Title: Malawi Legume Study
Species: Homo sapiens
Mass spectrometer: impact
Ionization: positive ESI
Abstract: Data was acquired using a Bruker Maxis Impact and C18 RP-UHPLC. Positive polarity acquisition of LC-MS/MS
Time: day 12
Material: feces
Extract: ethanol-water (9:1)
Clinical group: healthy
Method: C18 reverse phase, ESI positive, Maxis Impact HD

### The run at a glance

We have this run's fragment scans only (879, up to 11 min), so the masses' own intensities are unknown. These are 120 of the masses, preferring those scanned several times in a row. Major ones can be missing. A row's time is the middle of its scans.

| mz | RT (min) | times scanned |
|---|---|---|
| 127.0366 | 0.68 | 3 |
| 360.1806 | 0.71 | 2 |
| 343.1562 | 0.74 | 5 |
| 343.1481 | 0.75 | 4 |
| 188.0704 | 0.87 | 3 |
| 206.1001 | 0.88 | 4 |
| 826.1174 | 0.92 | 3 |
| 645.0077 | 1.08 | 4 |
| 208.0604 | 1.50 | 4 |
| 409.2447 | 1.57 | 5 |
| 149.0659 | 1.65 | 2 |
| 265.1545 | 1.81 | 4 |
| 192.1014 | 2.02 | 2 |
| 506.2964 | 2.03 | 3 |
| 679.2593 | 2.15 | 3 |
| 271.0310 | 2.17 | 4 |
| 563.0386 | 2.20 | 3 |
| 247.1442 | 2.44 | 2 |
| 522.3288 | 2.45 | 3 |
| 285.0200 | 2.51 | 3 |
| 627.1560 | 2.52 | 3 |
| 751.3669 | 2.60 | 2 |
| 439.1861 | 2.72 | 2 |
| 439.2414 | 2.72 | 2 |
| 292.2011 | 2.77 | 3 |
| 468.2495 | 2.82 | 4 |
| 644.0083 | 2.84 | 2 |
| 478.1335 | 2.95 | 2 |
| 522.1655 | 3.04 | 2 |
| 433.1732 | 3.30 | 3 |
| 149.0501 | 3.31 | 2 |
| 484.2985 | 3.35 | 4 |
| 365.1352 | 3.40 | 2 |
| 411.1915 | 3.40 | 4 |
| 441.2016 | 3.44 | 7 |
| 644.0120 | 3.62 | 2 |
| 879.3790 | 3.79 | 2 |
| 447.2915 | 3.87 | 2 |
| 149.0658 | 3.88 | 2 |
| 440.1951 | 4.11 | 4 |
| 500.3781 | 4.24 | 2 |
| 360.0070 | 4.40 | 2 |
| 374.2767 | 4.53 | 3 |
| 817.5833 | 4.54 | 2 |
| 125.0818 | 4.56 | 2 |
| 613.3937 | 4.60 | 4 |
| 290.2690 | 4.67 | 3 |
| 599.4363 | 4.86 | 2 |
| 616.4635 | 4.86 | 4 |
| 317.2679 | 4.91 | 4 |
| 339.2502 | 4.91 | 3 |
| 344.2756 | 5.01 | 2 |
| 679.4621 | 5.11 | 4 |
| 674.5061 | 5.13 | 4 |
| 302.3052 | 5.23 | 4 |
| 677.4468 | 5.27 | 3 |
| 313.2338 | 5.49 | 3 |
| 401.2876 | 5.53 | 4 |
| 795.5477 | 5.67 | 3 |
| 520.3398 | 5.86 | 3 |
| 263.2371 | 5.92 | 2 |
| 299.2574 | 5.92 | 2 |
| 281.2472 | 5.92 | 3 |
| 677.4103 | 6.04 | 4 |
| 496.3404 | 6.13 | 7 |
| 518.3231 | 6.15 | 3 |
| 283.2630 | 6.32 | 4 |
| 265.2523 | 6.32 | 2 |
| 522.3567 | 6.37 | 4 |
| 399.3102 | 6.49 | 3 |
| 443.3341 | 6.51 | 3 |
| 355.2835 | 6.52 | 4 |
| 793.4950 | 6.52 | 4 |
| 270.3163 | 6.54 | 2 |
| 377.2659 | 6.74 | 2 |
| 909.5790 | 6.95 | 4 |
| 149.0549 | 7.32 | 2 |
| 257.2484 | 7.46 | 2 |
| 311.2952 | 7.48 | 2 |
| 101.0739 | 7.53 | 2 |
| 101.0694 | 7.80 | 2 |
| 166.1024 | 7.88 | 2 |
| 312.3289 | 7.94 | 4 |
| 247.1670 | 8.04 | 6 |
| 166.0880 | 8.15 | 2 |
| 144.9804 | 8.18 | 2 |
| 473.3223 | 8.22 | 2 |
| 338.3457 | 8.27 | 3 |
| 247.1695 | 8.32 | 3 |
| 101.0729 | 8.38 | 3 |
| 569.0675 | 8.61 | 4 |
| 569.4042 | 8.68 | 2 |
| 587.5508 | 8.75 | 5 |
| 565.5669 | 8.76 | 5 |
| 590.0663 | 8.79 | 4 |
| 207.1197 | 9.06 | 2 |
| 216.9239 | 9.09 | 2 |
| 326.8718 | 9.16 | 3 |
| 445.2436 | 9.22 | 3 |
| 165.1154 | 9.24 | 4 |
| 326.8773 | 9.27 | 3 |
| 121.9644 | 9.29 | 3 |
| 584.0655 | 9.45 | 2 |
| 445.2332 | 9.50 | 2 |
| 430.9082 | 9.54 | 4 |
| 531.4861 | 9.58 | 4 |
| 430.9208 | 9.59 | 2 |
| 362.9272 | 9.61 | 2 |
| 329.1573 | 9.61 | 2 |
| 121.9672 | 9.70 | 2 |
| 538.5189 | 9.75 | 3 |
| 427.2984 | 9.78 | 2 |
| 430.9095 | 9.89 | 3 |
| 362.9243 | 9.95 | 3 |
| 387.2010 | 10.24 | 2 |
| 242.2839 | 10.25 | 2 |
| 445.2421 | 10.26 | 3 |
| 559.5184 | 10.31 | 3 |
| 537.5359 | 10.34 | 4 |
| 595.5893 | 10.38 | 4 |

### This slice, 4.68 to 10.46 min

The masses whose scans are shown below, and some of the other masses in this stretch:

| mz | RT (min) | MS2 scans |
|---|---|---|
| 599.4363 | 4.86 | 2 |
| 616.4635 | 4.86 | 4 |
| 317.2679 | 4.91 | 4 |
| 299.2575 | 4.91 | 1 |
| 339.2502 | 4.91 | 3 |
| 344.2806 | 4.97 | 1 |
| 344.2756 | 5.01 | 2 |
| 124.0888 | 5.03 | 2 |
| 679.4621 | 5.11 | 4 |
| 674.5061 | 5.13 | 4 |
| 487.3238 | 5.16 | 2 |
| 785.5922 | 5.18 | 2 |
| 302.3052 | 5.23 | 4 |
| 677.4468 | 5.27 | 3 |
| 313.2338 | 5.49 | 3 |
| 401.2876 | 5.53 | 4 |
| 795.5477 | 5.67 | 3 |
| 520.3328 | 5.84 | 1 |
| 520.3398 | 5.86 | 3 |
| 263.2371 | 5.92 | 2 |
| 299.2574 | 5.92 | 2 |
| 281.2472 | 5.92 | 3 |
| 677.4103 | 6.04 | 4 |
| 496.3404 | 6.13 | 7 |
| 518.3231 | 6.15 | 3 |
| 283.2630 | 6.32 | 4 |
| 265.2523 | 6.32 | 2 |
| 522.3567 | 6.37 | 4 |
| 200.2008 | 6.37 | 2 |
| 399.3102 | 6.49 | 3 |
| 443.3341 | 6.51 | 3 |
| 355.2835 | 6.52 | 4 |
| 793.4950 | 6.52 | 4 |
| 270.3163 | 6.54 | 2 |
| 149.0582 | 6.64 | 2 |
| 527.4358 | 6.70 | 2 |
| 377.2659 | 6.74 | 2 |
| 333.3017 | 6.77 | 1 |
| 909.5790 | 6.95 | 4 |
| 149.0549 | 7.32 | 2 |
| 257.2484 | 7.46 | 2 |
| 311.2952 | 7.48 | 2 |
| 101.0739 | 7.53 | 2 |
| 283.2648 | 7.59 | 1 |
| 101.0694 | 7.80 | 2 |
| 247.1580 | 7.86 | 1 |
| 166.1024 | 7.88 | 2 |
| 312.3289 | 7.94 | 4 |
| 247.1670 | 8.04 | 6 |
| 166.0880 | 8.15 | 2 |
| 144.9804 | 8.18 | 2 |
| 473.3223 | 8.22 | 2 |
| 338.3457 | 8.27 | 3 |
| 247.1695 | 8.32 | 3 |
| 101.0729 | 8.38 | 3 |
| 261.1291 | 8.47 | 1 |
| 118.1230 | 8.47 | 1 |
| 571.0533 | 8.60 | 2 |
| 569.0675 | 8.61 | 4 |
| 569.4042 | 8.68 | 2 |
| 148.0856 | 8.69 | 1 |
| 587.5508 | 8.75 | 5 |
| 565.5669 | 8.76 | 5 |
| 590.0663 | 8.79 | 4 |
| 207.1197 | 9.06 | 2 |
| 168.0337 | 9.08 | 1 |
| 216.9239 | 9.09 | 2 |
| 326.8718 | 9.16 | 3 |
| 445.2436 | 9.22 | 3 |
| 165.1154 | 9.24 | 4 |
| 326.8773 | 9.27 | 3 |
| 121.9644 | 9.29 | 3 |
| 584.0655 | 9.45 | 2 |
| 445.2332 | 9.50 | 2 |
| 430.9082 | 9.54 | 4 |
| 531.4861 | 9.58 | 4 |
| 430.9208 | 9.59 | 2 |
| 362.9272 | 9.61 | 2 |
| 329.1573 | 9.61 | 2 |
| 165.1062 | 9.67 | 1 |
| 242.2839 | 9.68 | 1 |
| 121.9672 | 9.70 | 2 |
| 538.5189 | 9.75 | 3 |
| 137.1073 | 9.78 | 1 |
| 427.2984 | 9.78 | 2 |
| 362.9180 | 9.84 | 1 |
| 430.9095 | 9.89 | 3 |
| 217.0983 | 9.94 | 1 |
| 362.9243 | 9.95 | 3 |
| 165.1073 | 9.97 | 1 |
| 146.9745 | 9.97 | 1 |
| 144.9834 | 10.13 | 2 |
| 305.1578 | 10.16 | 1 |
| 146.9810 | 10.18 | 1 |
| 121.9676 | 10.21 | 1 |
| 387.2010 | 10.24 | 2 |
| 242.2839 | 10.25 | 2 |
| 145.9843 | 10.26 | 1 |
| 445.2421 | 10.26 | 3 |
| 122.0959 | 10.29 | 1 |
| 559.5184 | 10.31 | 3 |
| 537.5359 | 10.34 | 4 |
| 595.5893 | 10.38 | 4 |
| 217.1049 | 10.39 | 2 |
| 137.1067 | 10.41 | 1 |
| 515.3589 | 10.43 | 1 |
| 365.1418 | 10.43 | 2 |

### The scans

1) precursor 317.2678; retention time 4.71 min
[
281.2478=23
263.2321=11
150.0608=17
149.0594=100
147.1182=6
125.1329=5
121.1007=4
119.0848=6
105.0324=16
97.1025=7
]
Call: Best ion formula, uncertain: C18H37O4+.

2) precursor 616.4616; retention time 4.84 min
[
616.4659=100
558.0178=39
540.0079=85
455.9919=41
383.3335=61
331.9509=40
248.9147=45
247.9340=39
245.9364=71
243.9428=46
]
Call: Composition C30H66NO11+; not identified further. A better scan would help confirm this. Some main peaks are unassigned, so the spectrum may be mixed.

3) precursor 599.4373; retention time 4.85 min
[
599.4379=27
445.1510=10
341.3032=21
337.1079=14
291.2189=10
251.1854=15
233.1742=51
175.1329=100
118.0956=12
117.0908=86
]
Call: Likely PPG (10), CC(O)COC(C)COC(C)COC(C)COC(C)COC(C)COC(C)COC(C)COC(C)COC(C)CO (C30H62O11, [M+H]+). (p = 0.72).
Peak formulas, by exact mass:
  117.0908 C6H13O2+
  175.1329 C9H19O3+
  233.1742 C12H25O4+
  251.1854 C12H27O5+
  291.2189 C15H31O5+
  599.4379 precursor
Structure candidates for C30H62O11 [M+H]+, most likely first:
  PPG (10), CC(O)COC(C)COC(C)COC(C)COC(C)COC(C)COC(C)COC(C)COC(C)COC(C)CO 72%
  CC(O)COC(C)COC(C)COC(C)COC(C)COCC(C)OCC(C)OCC(C)OCC(C)OCC(C)O 17%
  other 11%

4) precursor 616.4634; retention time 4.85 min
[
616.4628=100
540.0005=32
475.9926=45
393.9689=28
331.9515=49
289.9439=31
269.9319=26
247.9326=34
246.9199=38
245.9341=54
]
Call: Elutes with scan 3, and the two masses fit one molecule, C30H62O11, as [M+H]+ there and [M+NH4]+ here. The ion is then C30H66NO11+.

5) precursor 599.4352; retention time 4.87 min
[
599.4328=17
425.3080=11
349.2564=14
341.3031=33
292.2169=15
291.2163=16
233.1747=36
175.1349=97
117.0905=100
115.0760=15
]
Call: Tentatively PPG (10), CC(O)COC(C)COC(C)COC(C)COC(C)COC(C)COC(C)COC(C)COC(C)COC(C)CO (C30H62O11, [M+H]+). (p = 0.68). Class: Organooxygen compounds.
Peak formulas, by exact mass:
  115.0760 C6H11O2+
  117.0905 C6H13O2+
  233.1747 C12H25O4+
  291.2163 C15H31O5+
  349.2564 C18H37O6+
  425.3080 C21H45O8+
  599.4328 precursor
Structure candidates for C30H62O11 [M+H]+, most likely first:
  PPG (10), CC(O)COC(C)COC(C)COC(C)COC(C)COC(C)COC(C)COC(C)COC(C)COC(C)CO 68%
  CC(O)COC(C)COC(C)COC(C)COC(C)COCC(C)OCC(C)OCC(C)OCC(C)OCC(C)O 17%
  other 15%

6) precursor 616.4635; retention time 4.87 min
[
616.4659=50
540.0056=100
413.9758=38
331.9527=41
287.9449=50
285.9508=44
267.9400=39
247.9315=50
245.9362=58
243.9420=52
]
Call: Comes out with scan 3, and the two masses fit one molecule, C30H62O11, as [M+H]+ there and [M+NH4]+ here. That would make the ion C30H66NO11+.

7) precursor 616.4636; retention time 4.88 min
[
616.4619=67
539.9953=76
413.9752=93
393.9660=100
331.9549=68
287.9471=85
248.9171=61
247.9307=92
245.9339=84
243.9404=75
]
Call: Elutes with scan 3, and the two masses fit one molecule, C30H62O11, as [M+H]+ there and [M+NH4]+ here. The ion is then C30H66NO11+.

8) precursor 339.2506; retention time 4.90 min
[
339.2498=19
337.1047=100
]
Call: Best ion formula, uncertain: C18H36NaO4+. A better scan would help confirm this. Some main peaks are unassigned, so the spectrum may be mixed.

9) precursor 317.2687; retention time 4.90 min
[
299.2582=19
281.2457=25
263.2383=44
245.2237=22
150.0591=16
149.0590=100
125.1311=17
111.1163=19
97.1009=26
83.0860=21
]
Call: C18H37O4+; most likely C18H36O4 as [M+H]+. No structure assigned.

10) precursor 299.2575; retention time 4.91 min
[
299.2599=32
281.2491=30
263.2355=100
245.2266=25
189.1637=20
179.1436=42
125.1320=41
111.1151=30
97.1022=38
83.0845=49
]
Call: Comes out with scan 9, and together they fit one molecule, C18H36O4, as [M+H]+ there and [M+H-H2O]+ here. So this ion is probably C18H35O3+.

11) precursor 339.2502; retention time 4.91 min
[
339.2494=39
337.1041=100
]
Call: Comes out with scan 9, and together they fit one molecule, C18H36O4, as [M+H]+ there and [M+Na]+ here. That would make the ion C18H36NaO4+.

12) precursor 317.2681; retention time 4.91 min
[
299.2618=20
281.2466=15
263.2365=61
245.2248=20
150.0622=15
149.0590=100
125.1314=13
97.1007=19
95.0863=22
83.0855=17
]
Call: C18H37O4+; most likely C18H36O4 as [M+H]+. No structure assigned. (p = 0.90).
Peak formulas, by exact mass:
  83.0855 C6H11+
  95.0863 C7H11+
  97.1007 C7H13+
  125.1314 C9H17+
  245.2248 C18H29+
  263.2365 C18H31O+ (loss of 3 H2O)
  281.2466 C18H33O2+ (loss of 2 H2O)
Structure candidates for C18H36O4 [M+H]+, most likely first:
  9,10-Dihydroxystearic acid, CCCCCCCCC(O)C(O)CCCCCCCC(=O)O 15%
  4,14-dihydroxy-octadecanoic acid, CCCCC(O)CCCCCCCCCC(O)CCC(=O)O 3%
  other 82%

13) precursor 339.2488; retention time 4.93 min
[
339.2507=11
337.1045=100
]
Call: Appears at about the same time as scan 9, and together they fit one molecule, C18H36O4, as [M+H]+ there and [M+Na]+ here. So this ion is probably C18H36NaO4+.

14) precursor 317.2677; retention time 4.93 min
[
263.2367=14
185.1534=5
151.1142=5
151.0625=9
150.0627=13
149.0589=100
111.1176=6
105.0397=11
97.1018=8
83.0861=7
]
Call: Best ion formula, uncertain: C18H37O4+.

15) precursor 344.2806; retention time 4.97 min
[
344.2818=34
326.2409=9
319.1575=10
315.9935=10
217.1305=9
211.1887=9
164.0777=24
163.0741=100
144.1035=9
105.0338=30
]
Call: Best ion formula, uncertain: C19H38NO4+.

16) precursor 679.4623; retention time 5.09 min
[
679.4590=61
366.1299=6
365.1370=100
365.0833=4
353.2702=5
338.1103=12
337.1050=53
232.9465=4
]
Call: Best ion formula, uncertain: C33H68NaO12+. This ion alone may not settle the call.

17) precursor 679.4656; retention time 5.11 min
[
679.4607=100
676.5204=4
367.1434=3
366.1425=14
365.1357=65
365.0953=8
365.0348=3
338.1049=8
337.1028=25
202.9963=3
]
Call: Best ion formula, uncertain: C33H68NaO12+. This ion alone may not settle the call.

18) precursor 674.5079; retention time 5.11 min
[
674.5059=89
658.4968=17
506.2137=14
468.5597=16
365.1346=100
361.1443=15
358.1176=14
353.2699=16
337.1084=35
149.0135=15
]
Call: Best ion formula, uncertain: C33H72NO12+. A better scan would help confirm this.

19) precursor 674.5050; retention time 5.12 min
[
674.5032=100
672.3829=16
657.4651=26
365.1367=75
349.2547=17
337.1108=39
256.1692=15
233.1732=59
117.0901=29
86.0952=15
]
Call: Best ion formula, uncertain: C33H72NO12+. A better scan would help confirm this.

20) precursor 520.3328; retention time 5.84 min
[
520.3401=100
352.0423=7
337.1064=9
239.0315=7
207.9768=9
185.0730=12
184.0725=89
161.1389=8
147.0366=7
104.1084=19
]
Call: Low-mass fragments fit 161.1389 C6H17N4O+.

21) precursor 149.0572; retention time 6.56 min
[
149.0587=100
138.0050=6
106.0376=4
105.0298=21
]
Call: Best ion formula, uncertain: C7H10NaO2+. A better scan would help confirm this.

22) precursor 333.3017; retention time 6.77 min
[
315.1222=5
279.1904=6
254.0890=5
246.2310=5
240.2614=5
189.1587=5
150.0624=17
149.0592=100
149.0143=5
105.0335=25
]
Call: Best ion formula, uncertain: C19H41O4+. A better scan would help confirm this.

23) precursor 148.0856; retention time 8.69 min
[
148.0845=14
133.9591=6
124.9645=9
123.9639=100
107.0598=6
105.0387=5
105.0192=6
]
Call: Likely inorganic or metal-containing ion. (p = 0.80)

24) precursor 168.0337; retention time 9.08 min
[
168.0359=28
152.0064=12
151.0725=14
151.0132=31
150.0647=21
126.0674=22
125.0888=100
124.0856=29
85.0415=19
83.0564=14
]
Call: Unknown.

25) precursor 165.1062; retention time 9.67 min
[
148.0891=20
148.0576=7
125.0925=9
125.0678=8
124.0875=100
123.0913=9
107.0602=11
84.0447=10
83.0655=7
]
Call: Unassigned.

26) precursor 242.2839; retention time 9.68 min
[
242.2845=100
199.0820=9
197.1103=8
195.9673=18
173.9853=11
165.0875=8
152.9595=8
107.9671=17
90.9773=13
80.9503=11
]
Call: Best ion formula, uncertain: C16H36N+. A better scan would help confirm this.

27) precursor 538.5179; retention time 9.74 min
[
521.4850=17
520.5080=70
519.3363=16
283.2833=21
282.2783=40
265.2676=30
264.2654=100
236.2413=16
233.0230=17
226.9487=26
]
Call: Composition C34H68NO3+; not identified further. Some main peaks are unassigned, so the spectrum may be mixed.

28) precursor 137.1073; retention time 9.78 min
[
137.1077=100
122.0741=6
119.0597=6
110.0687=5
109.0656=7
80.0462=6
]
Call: Composition C8H13N2+; not identified further.

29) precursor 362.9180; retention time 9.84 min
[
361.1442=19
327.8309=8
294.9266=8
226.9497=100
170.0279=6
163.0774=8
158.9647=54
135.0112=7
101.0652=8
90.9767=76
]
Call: Likely inorganic or metal-containing ion. (p = 0.80)

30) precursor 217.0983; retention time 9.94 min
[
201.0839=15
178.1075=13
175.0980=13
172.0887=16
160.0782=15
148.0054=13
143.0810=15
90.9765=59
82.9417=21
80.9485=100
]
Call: Likely inorganic or metal-containing ion. A better scan would help confirm this. (p = 0.61)

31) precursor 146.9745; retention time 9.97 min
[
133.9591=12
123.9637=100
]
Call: Likely inorganic or metal-containing ion. (p = 0.80)

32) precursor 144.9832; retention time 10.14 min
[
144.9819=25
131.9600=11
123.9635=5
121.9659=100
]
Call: Best ion formula, uncertain: C5H2N2NaS+. A better scan would help confirm this. Some main peaks are unassigned, so the spectrum may be mixed.

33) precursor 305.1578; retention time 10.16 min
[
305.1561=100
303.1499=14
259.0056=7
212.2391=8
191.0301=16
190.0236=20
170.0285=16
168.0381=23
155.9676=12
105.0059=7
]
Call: Not annotated.

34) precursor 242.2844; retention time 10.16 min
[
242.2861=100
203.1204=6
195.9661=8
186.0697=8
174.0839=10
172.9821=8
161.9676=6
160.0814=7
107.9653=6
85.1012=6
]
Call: Best ion formula, uncertain: C16H36N+.

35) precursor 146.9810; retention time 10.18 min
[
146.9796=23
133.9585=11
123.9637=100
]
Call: Likely inorganic or metal-containing ion. (p = 0.80)

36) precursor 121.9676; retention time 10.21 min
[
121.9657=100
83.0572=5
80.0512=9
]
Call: Likely inorganic or metal-containing ion. A better scan would help confirm this. (p = 0.53)

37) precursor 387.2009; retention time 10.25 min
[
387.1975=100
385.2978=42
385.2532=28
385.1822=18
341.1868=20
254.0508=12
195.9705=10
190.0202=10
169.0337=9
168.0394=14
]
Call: Low-mass fragments fit 168.0394 C6H6N3O3+.

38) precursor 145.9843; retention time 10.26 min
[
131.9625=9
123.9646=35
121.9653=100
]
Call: Likely inorganic or metal-containing ion. (p = 0.80)

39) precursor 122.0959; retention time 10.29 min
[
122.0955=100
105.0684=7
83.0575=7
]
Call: Best ion formula, uncertain: C8H12N+. A better scan would help confirm this.

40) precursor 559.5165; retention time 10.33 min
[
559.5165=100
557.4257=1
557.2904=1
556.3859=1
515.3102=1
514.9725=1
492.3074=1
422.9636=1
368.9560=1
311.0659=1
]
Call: Best ion formula, uncertain: C34H68N2NaO2+. This ion alone may not settle the call.

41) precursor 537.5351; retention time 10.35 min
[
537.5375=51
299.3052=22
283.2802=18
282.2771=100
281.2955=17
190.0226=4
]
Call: Tentatively N-[2-(hexadecanoylamino)ethyl]hexadecanamide, CCCCCCCCCCCCCCCC(=O)NCCNC(=O)CCCCCCCCCCCCCCC or a related isomer (C34H68N2O2, [M+H]+). (p = 0.64). Class: Fatty Acyls.
Peak formulas, by exact mass:
  281.2955 C18H37N2+
  282.2771 C18H36NO+
  299.3052 C18H39N2O+
  537.5375 precursor

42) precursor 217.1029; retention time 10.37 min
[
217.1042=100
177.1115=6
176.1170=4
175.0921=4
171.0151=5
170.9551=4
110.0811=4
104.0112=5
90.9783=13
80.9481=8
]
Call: Likely inorganic or metal-containing ion. A better scan would help confirm this. (p = 0.70)

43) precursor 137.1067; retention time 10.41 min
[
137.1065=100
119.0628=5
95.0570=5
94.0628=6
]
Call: Best ion formula, uncertain: C8H13N2+. A better scan would help confirm this.

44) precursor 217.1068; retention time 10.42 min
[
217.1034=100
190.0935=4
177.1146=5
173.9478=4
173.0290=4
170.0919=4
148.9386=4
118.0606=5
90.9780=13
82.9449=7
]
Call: Likely inorganic or metal-containing ion. A better scan would help confirm this. (p = 0.57)

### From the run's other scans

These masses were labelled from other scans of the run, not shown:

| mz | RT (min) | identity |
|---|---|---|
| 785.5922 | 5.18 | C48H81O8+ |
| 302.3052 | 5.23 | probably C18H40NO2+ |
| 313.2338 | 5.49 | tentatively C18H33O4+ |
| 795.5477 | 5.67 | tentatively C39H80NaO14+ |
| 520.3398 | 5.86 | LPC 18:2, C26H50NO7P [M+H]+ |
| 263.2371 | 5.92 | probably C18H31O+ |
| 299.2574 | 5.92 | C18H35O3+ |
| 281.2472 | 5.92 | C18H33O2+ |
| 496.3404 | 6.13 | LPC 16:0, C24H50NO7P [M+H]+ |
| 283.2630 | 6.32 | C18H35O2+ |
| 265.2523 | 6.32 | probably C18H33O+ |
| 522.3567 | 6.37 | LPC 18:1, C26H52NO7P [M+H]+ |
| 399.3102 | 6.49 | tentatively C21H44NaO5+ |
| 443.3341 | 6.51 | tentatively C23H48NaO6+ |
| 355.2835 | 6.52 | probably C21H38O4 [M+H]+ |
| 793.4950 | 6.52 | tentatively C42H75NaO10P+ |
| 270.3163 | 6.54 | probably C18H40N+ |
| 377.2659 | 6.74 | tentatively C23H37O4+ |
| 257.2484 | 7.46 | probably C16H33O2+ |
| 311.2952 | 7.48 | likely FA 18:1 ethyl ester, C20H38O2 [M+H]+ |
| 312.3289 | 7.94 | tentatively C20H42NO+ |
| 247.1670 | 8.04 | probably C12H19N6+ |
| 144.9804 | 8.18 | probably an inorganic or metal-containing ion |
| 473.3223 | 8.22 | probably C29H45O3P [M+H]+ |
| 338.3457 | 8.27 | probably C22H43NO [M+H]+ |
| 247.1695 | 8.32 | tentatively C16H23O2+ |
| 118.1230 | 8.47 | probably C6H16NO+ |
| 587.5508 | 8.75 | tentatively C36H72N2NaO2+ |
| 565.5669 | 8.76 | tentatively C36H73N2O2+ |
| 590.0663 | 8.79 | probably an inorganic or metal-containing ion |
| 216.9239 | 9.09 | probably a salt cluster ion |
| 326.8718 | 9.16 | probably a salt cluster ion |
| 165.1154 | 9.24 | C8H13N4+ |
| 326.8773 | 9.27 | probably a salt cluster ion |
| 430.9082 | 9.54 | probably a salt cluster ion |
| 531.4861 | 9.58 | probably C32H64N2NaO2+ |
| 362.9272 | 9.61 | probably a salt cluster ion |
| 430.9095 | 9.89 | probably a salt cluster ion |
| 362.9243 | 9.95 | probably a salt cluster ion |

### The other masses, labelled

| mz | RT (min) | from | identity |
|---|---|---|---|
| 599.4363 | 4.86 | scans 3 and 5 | likely PPG (10), C30H62O11 [M+H]+, usually a lab contaminant |
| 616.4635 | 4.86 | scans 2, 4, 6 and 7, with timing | probably [M+NH4]+ of the molecule that gives 599.4363 (likely PPG (10)), usually a lab contaminant |
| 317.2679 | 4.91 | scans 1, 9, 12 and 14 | probably C18H36O4 [M+H]+ |
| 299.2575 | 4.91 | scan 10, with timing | probably [M+H-H2O]+ of the molecule that gives 317.2679 (C18H36O4) |
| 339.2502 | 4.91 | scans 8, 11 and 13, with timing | probably [M+Na]+ of the molecule that gives 317.2679 (C18H36O4) |
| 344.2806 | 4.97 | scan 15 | tentatively C19H38NO4+ |
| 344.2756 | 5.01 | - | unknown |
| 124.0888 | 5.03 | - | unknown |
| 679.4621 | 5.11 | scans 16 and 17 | tentatively C33H68NaO12+ |
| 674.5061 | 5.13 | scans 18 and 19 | tentatively C33H72NO12+ |
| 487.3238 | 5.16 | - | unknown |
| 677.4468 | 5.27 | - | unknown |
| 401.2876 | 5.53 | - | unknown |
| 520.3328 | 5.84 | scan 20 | unknown |
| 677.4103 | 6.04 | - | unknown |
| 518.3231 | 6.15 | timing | probably [M+Na]+ of the molecule that gives 496.3404 (LPC 16:0) |
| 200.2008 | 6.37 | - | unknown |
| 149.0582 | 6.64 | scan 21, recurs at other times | tentatively C7H10NaO2+ (perhaps background, or a peak's tail) |
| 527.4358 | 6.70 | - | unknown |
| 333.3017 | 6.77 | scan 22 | tentatively C19H41O4+ |
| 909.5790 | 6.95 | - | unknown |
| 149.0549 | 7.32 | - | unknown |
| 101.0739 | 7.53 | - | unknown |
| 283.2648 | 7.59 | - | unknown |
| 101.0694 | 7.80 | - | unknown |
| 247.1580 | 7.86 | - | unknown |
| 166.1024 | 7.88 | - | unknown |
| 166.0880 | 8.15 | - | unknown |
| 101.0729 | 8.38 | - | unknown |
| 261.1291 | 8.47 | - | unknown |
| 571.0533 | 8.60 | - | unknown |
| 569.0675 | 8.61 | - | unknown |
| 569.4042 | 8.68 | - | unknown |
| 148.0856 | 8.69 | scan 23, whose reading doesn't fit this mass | unknown |
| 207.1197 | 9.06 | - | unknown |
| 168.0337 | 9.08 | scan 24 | unknown |
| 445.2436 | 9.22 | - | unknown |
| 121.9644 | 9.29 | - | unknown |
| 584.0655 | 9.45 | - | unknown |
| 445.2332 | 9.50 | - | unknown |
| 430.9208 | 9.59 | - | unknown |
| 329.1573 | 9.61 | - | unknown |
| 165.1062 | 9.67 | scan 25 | unknown |
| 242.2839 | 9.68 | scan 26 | tentatively C16H36N+ |
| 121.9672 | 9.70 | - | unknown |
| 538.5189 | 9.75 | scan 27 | probably C34H68NO3+ (the spectrum may be mixed) |
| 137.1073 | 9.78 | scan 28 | probably C8H13N2+ |
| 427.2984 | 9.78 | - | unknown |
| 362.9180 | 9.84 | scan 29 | probably an inorganic or metal-containing ion |
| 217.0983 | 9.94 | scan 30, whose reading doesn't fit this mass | unknown |
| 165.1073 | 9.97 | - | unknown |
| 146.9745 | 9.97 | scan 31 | probably an inorganic or metal-containing ion |
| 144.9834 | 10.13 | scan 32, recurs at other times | tentatively C5H2N2NaS+ (the spectrum may be mixed) (perhaps background, or a peak's tail) |
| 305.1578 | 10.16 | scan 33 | unknown |
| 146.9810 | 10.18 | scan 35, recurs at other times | probably an inorganic or metal-containing ion (perhaps background, or a peak's tail) |
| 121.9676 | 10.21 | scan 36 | probably an inorganic or metal-containing ion |
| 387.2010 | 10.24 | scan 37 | unknown |
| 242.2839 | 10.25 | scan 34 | tentatively C16H36N+ |
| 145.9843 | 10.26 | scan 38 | probably an inorganic or metal-containing ion |
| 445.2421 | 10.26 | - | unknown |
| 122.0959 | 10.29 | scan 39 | tentatively C8H12N+ |
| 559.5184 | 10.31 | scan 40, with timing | probably [M+Na]+ of the molecule that gives 537.5359 (tentatively N-[2-(hexadecanoylamino)ethyl]hexadecanamide or an isomer), usually a lab contaminant |
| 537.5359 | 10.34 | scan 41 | tentatively N-[2-(hexadecanoylamino)ethyl]hexadecanamide or an isomer, C34H68N2O2 [M+H]+, usually a lab contaminant |
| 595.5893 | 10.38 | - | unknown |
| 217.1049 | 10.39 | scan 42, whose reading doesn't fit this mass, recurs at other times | unknown (perhaps background, or a peak's tail) |
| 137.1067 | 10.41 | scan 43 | tentatively C8H13N2+ |
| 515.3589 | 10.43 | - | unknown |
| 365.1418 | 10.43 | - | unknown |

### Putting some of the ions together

- At 4.86 min, 2 masses probably come from one molecule, likely PPG (10) (C30H62O11), usually a lab contaminant: 599.4363 [M+H]+ and 616.4635 [M+NH4]+.
- At 4.91 min, 3 masses probably come from one molecule, C18H36O4: 317.2679 [M+H]+, 339.2502 [M+Na]+ and 299.2575 [M+H-H2O]+.
- At 6.13 min, 2 masses probably come from one molecule, LPC 16:0 (C24H50NO7P): 496.3404 [M+H]+ and 518.3231 [M+Na]+.
- At 10.34 min, 2 masses probably come from one molecule, tentatively N-[2-(hexadecanoylamino)ethyl]hexadecanamide or an isomer (C34H68N2O2), usually a lab contaminant: 537.5359 [M+H]+ and 559.5184 [M+Na]+.